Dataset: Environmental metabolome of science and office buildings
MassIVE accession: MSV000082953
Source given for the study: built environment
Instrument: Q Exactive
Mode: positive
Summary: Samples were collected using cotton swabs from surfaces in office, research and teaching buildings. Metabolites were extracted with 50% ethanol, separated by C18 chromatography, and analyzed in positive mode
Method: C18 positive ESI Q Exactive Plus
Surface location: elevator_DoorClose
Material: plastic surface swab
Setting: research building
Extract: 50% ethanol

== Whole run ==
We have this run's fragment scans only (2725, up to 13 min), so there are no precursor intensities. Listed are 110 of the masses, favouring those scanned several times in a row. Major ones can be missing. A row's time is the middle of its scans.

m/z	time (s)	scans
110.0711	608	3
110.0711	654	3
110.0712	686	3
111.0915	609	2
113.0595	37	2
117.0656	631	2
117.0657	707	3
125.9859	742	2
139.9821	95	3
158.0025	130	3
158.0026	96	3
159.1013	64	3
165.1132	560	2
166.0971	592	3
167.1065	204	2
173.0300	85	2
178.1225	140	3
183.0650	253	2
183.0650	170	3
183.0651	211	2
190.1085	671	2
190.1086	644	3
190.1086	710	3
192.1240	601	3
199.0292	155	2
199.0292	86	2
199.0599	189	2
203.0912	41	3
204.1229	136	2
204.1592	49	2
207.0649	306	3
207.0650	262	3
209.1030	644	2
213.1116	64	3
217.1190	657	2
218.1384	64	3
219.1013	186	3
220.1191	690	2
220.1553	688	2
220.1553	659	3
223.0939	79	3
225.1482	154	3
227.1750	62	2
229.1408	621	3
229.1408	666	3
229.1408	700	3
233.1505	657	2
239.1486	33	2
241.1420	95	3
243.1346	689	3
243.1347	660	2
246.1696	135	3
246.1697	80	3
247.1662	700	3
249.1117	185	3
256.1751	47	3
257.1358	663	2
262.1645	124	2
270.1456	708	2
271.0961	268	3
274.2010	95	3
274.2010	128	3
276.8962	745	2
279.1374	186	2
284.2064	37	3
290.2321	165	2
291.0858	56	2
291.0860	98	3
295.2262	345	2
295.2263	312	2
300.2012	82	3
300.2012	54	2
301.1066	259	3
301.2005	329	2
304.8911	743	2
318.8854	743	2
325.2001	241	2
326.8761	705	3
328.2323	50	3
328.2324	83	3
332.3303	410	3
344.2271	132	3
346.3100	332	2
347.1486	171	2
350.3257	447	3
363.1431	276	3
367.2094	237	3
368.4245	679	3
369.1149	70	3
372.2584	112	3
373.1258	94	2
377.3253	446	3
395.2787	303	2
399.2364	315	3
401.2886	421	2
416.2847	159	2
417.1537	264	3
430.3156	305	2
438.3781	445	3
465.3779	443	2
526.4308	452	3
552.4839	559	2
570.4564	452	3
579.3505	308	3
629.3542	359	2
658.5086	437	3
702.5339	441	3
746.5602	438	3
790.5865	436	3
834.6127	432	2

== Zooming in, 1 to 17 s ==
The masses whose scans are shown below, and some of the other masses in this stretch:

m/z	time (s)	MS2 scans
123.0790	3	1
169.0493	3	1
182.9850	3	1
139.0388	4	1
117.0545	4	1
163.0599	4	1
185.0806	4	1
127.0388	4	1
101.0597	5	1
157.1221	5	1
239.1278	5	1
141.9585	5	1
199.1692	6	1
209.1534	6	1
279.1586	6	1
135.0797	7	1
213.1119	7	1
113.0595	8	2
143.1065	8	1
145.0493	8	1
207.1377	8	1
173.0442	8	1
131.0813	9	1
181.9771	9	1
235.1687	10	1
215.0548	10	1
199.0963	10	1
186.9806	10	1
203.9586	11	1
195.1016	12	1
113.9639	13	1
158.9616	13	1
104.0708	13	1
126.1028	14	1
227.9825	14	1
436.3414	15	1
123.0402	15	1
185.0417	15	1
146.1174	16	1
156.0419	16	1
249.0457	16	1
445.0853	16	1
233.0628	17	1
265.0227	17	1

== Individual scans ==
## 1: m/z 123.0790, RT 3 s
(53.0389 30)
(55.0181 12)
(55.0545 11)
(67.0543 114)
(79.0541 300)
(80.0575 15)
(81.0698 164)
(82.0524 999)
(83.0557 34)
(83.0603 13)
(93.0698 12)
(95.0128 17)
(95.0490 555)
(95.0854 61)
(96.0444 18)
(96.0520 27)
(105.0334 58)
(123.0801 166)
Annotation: Composition C8H11O+; not identified further.
Peaks: m/z 67.0543 C5H7+ loss of C3H4O; m/z 79.0541 C6H7+ loss of C2H4O; m/z 81.0698 C6H9+ loss of C2H2O; m/z 95.0490 C6H7O+ loss of C2H4; m/z 95.0854 C7H11+ loss of CO; m/z 123.0801 precursor

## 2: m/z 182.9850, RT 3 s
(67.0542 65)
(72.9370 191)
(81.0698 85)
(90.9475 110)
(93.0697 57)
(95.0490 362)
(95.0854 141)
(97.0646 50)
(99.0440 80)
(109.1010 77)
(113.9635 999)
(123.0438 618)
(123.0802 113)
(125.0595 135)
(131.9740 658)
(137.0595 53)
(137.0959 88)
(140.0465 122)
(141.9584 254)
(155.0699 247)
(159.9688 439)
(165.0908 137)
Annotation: Reads as iron adduct ion (FeC5H7N2O2+).

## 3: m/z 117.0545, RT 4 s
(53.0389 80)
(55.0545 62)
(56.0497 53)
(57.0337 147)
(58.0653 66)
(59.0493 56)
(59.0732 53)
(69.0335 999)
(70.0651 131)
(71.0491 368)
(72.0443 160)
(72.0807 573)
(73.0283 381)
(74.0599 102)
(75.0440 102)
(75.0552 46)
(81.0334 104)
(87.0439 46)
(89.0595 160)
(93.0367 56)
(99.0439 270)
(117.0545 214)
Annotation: Precursor loses H2O to 99.0439, CO to 89.0595, CH2O2 to 71.0491, C2H4O2 to 57.0337. Fragments with one fitting formula: 99.0439 C5H7O2+, 89.0595 C4H9O2+, 75.0440 C3H7O2+, 73.0283 C3H5O2+, 72.0443 C3H6NO+, 71.0491 C4H7O+, 69.0335 C4H5O+, 59.0493 C3H7O+, 57.0337 C3H5O+, 56.0497 C3H6N+, 55.0545 C4H7+, 53.0389 C4H5+. Possible markers: 89.0595 (polyethylene glycol unit). Formula: undetermined. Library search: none.

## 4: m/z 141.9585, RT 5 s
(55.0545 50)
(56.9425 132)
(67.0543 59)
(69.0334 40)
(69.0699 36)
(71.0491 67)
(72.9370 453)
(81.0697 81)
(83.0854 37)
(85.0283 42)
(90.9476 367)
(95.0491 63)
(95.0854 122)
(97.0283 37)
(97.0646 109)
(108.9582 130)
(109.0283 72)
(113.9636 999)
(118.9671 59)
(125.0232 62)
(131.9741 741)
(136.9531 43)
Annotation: Likely inorganic or metal-containing ion.

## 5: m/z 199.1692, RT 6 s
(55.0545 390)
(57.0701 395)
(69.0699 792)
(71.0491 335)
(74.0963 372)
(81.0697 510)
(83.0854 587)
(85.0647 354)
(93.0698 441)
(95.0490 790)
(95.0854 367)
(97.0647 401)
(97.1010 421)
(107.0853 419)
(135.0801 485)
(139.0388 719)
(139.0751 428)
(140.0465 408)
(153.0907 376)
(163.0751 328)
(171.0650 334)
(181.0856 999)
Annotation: C12H23O2+; most likely C12H22O2 as [M+H]+. No structure assigned.
Peaks: m/z 55.0545 C4H7+ loss of C8H16O2; m/z 57.0701 C4H9+ loss of C8H14O2; m/z 69.0699 C5H9+ loss of C7H14O2; m/z 71.0491 C4H7O+ loss of C8H16O; m/z 81.0697 C6H9+ loss of C6H14O2; m/z 83.0854 C6H11+ loss of C6H12O2; m/z 85.0647 C5H9O+ loss of C7H14O; m/z 93.0698 C7H9+; m/z 95.0490 C6H7O+; m/z 95.0854 C7H11+ loss of C5H12O2; m/z 97.0647 C6H9O+ loss of C6H14O; m/z 97.1010 C7H13+ loss of C5H10O2; m/z 107.0853 C8H11+
Candidates for C12H22O2 [M+H]+, with the chance of each: 5-Dodecanolide, CCCCCCCC1CCCC(=O)O1 14%; 3Z-Decenyl acetate, CCCCCCC=CCCOC(C)=O 4%; other 82%

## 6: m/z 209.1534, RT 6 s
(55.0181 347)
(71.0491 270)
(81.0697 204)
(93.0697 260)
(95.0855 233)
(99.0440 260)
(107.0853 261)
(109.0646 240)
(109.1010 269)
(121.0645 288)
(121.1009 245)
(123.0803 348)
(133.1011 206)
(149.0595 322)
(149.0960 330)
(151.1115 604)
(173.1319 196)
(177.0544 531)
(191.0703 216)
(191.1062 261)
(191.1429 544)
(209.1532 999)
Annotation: C13H21O2+; most likely C13H20O2 as [M+H]+. No structure assigned.
Peaks: m/z 55.0181 C3H3O+ loss of C10H18O; m/z 71.0491 C4H7O+ loss of C9H14O; m/z 81.0697 C6H9+ loss of C7H12O2; m/z 93.0697 C7H9+ loss of C6H12O2; m/z 95.0855 C7H11+ loss of C6H10O2; m/z 99.0440 C5H7O2+ loss of C8H14; m/z 107.0853 C8H11+ loss of C5H10O2; m/z 109.0646 C7H9O+ loss of C6H12O; m/z 109.1010 C8H13+ loss of C5H8O2; m/z 121.0645 C8H9O+ loss of C5H12O; m/z 121.1009 C9H13+ loss of C4H8O2; m/z 123.0803 C8H11O+ loss of C5H10O; m/z 133.1011 C10H13+ loss of C3H8O2; m/z 149.0960 C10H13O+ loss of C3H8O; m/z 151.1115 C10H15O+ loss of C3H6O; m/z 173.1319 C13H17+ loss of 2 H2O; m/z 191.1429 C13H19O+ loss of H2O; m/z 209.1532 precursor

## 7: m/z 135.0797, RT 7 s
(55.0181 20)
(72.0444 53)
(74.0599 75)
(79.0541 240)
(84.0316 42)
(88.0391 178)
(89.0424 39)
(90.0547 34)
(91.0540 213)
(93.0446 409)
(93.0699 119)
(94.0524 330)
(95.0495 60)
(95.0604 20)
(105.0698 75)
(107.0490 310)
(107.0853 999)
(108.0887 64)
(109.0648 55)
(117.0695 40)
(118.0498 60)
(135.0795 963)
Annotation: Ion formula probably C9H11O+. This scan alone may not settle the call.
Peaks: m/z 79.0541 C6H7+ loss of C3H4O; m/z 91.0540 C7H7+ loss of C2H4O; m/z 93.0699 C7H9+ loss of C2H2O; m/z 105.0698 C8H9+ loss of CH2O; m/z 107.0490 C7H7O+ loss of C2H4; m/z 107.0853 C8H11+ loss of CO; m/z 109.0648 C7H9O+ loss of C2H2; m/z 117.0695 C9H9+ loss of H2O; m/z 135.0795 precursor

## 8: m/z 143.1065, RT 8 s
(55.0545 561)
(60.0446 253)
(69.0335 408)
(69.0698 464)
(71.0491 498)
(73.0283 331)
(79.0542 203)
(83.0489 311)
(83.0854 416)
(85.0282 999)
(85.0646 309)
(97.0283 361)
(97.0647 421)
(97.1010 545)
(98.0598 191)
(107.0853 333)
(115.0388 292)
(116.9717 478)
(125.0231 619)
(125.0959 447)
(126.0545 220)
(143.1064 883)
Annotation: C8H15O2+; most likely C8H14O2 as [M+H]+. No structure assigned.
Peaks: m/z 55.0545 C4H7+ loss of C4H8O2; m/z 69.0335 C4H5O+ loss of C4H10O; m/z 69.0698 C5H9+ loss of C3H6O2; m/z 71.0491 C4H7O+ loss of C4H8O; m/z 73.0283 C3H5O2+ loss of C5H10; m/z 79.0542 C6H7+; m/z 83.0489 C5H7O+ loss of C3H8O; m/z 83.0854 C6H11+ loss of C2H4O2; m/z 85.0282 C4H5O2+ loss of C4H10; m/z 85.0646 C5H9O+ loss of C3H6O; m/z 97.0647 C6H9O+ loss of C2H6O; m/z 97.1010 C7H13+ loss of CH2O2; m/z 107.0853 C8H11+ loss of 2 H2O; m/z 125.0959 C8H13O+ loss of H2O; m/z 143.1064 precursor

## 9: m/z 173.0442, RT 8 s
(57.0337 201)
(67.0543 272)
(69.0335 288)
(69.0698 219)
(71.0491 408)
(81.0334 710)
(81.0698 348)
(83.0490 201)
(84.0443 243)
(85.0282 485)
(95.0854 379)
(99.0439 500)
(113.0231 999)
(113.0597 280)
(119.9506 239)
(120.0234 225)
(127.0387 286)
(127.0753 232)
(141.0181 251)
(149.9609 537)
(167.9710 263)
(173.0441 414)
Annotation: Ion formula probably C7H9O5+.
Peaks: m/z 57.0337 C3H5O+ loss of C4H4O4; m/z 67.0543 C5H7+ loss of C2H2O5; m/z 69.0335 C4H5O+ loss of C3H4O4; m/z 71.0491 C4H7O+ loss of C3H2O4; m/z 81.0334 C5H5O+ loss of C2H4O4; m/z 83.0490 C5H7O+ loss of C2H2O4; m/z 85.0282 C4H5O2+ loss of C3H4O3; m/z 99.0439 C5H7O2+ loss of C2H2O3; m/z 113.0231 C5H5O3+ loss of C2H4O2; m/z 127.0387 C6H7O3+ loss of CH2O2; m/z 141.0181 C6H5O4+ loss of CH4O; m/z 173.0441 precursor

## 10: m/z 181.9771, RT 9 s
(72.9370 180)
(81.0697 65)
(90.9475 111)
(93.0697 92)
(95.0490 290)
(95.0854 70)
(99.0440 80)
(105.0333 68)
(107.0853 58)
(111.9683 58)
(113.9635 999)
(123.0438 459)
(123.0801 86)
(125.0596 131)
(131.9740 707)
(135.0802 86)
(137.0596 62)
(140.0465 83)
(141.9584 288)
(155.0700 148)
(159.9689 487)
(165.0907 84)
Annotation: Reads as iron adduct ion (FeC5H6N2O2+).

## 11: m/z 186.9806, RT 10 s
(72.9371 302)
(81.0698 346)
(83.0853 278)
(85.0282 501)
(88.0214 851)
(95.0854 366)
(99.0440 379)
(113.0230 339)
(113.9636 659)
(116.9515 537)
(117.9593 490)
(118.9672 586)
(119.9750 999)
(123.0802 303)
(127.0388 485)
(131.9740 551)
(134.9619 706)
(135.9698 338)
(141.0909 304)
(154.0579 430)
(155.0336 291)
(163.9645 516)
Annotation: Likely inorganic or metal-containing ion.

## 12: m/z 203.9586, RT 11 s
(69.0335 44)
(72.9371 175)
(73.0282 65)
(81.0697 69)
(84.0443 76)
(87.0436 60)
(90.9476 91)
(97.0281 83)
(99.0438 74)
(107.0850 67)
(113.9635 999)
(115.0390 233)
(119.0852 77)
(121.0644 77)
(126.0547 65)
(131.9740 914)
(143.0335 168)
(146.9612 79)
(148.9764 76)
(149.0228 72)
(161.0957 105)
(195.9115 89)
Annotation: Reads as iron adduct ion (FeC4H6NO5+).

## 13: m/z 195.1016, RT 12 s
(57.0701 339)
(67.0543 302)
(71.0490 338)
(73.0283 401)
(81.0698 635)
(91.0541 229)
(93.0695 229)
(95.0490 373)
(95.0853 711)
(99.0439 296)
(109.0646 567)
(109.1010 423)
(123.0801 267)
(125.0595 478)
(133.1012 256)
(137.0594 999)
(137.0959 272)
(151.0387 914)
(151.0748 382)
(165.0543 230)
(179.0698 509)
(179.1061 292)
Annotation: C11H15O3+; most likely C11H14O3 as [M+H]+. No structure assigned.
Peaks: m/z 57.0701 C4H9+ loss of C7H6O3; m/z 67.0543 C5H7+ loss of C6H8O3; m/z 71.0490 C4H7O+ loss of C7H8O2; m/z 73.0283 C3H5O2+ loss of C8H10O; m/z 81.0698 C6H9+ loss of C5H6O3; m/z 91.0541 C7H7+ loss of C4H8O3; m/z 93.0695 C7H9+ loss of C4H6O3; m/z 95.0490 C6H7O+ loss of C5H8O2; m/z 95.0853 C7H11+ loss of C4H4O3; m/z 99.0439 C5H7O2+ loss of C6H8O; m/z 109.0646 C7H9O+ loss of C4H6O2; m/z 109.1010 C8H13+ loss of C3H2O3; m/z 123.0801 C8H11O+ loss of C3H4O2; m/z 125.0595 C7H9O2+ loss of C4H6O; m/z 133.1012 C10H13+ loss of CH2O3; m/z 137.0594 C8H9O2+ loss of C3H6O; m/z 137.0959 C9H13O+ loss of C2H2O2; m/z 151.0387 C8H7O3+ loss of C3H8; m/z 151.0748 C9H11O2+ loss of C2H4O; m/z 165.0543 C9H9O3+ loss of C2H6; m/z 179.0698 C10H11O3+ loss of CH4

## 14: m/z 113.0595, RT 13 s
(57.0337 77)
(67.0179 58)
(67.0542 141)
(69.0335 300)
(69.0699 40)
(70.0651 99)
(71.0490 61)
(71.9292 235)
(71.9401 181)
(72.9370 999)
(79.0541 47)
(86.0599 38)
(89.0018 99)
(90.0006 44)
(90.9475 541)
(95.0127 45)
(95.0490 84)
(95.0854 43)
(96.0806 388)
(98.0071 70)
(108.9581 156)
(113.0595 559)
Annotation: Composition C6H9O2+; not identified further. This scan alone may not settle the call. Much of the strong signal is not assigned to this ion.

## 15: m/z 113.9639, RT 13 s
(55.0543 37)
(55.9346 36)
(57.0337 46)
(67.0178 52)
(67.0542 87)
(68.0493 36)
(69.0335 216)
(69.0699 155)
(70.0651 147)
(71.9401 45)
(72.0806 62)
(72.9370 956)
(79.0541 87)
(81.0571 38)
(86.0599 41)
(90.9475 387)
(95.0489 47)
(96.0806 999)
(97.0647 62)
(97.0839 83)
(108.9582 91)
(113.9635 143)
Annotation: Reads as iron adduct ion (FeC2H4NO+). This scan alone may not settle the call.

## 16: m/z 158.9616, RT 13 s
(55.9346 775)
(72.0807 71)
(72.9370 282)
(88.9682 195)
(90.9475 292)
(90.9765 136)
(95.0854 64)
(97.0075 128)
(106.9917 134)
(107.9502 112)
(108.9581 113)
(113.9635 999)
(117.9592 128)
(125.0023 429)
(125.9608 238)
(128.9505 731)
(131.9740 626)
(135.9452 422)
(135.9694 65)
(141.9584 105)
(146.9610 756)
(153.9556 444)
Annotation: Likely salt cluster ion.

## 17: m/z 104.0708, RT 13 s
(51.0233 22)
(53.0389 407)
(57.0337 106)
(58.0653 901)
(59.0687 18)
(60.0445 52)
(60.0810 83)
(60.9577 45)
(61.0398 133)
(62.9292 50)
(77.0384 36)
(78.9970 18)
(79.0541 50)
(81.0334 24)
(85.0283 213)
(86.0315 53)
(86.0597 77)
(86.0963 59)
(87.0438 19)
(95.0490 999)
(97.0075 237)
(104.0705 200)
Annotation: Ion formula probably C4H10NO2+.

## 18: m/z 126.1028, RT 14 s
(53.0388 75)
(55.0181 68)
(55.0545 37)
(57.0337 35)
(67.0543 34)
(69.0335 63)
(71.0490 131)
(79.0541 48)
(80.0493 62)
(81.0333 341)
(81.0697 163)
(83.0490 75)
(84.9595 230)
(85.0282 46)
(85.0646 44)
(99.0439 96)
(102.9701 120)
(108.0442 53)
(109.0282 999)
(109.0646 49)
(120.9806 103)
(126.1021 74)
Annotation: Ion formula probably C6H12N3+. The call may need more than this one scan. Much of the strong signal is not assigned to this ion.

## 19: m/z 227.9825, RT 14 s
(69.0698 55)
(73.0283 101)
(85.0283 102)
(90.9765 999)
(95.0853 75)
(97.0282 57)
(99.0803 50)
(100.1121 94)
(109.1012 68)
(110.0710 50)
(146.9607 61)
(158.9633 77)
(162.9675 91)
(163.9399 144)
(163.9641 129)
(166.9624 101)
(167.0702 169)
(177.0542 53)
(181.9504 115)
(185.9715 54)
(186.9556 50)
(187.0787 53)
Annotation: Likely inorganic or metal-containing ion. This scan alone may not settle the call.

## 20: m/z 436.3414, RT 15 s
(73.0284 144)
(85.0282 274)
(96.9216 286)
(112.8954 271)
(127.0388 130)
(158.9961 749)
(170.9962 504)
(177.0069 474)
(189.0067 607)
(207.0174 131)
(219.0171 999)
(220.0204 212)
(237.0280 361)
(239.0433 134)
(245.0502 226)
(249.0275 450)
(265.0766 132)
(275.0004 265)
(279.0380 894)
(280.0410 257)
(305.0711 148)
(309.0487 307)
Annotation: Ion formula probably C26H46NO4+. This scan alone may not settle the call. Much of the strong signal is not assigned to this ion.

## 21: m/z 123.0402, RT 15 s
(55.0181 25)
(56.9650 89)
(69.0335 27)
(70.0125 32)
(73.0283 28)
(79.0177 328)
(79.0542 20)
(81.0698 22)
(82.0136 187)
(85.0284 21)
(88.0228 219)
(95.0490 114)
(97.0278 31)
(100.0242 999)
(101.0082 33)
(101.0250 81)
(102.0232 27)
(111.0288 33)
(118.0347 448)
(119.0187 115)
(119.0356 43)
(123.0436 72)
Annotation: Reads as magnesium adduct ion (MgC4H7N2O+).

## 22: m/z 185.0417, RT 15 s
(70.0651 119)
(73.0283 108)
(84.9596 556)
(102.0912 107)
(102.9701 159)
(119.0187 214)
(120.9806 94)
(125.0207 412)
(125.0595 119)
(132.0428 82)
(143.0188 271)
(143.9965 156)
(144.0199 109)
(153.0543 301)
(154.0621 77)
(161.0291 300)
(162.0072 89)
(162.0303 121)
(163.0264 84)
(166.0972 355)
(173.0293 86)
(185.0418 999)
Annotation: Precursor loses C2H4O2 to 125.0207. Fragments with one fitting formula: 73.0283 C3H5O2+. Formula: undetermined. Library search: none.

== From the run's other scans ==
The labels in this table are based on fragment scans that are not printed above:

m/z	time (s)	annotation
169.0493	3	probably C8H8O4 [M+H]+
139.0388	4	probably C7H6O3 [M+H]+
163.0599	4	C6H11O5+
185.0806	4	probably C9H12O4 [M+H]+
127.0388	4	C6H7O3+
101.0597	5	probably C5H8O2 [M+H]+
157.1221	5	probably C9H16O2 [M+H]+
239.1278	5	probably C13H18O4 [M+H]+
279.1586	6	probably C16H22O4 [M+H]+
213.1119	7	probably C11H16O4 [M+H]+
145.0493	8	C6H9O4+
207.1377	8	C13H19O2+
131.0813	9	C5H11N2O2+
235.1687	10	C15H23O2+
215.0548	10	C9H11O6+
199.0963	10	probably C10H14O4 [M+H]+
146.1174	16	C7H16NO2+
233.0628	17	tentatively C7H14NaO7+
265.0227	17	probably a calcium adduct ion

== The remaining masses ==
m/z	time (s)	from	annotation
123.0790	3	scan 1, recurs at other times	C8H11O+ (perhaps background, or a peak's tail)
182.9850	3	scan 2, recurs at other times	probably an iron adduct ion (perhaps background, or a peak's tail)
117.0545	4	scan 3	unlabelled
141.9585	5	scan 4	probably an inorganic or metal-containing ion
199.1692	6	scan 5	probably C12H22O2 [M+H]+
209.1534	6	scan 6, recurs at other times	probably C13H20O2 [M+H]+ (perhaps background, or a peak's tail)
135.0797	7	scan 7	tentatively C9H11O+
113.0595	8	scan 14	probably C6H9O2+ (the spectrum may be mixed)
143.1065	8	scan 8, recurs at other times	probably C8H14O2 [M+H]+ (perhaps background, or a peak's tail)
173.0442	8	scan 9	tentatively C7H9O5+
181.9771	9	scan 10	probably an iron adduct ion
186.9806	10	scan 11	probably an inorganic or metal-containing ion
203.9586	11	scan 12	probably an iron adduct ion
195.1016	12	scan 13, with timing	probably [M+H-H2O]+ of the molecule that gives 213.1119 (C11H16O4)
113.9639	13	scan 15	probably an iron adduct ion
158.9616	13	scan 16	probably a salt cluster ion
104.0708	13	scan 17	tentatively C4H10NO2+
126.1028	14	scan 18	tentatively C6H12N3+ (the spectrum may be mixed)
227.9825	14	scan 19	probably an inorganic or metal-containing ion
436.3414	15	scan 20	tentatively C26H46NO4+ (the spectrum may be mixed)
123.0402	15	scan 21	probably a magnesium adduct ion
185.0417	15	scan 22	unlabelled
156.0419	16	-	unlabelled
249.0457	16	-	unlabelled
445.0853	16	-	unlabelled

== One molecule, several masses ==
- At 7 s, 2 masses probably come from one molecule, C11H16O4: 213.1119 [M+H]+ and 195.1016 [M+H-H2O]+.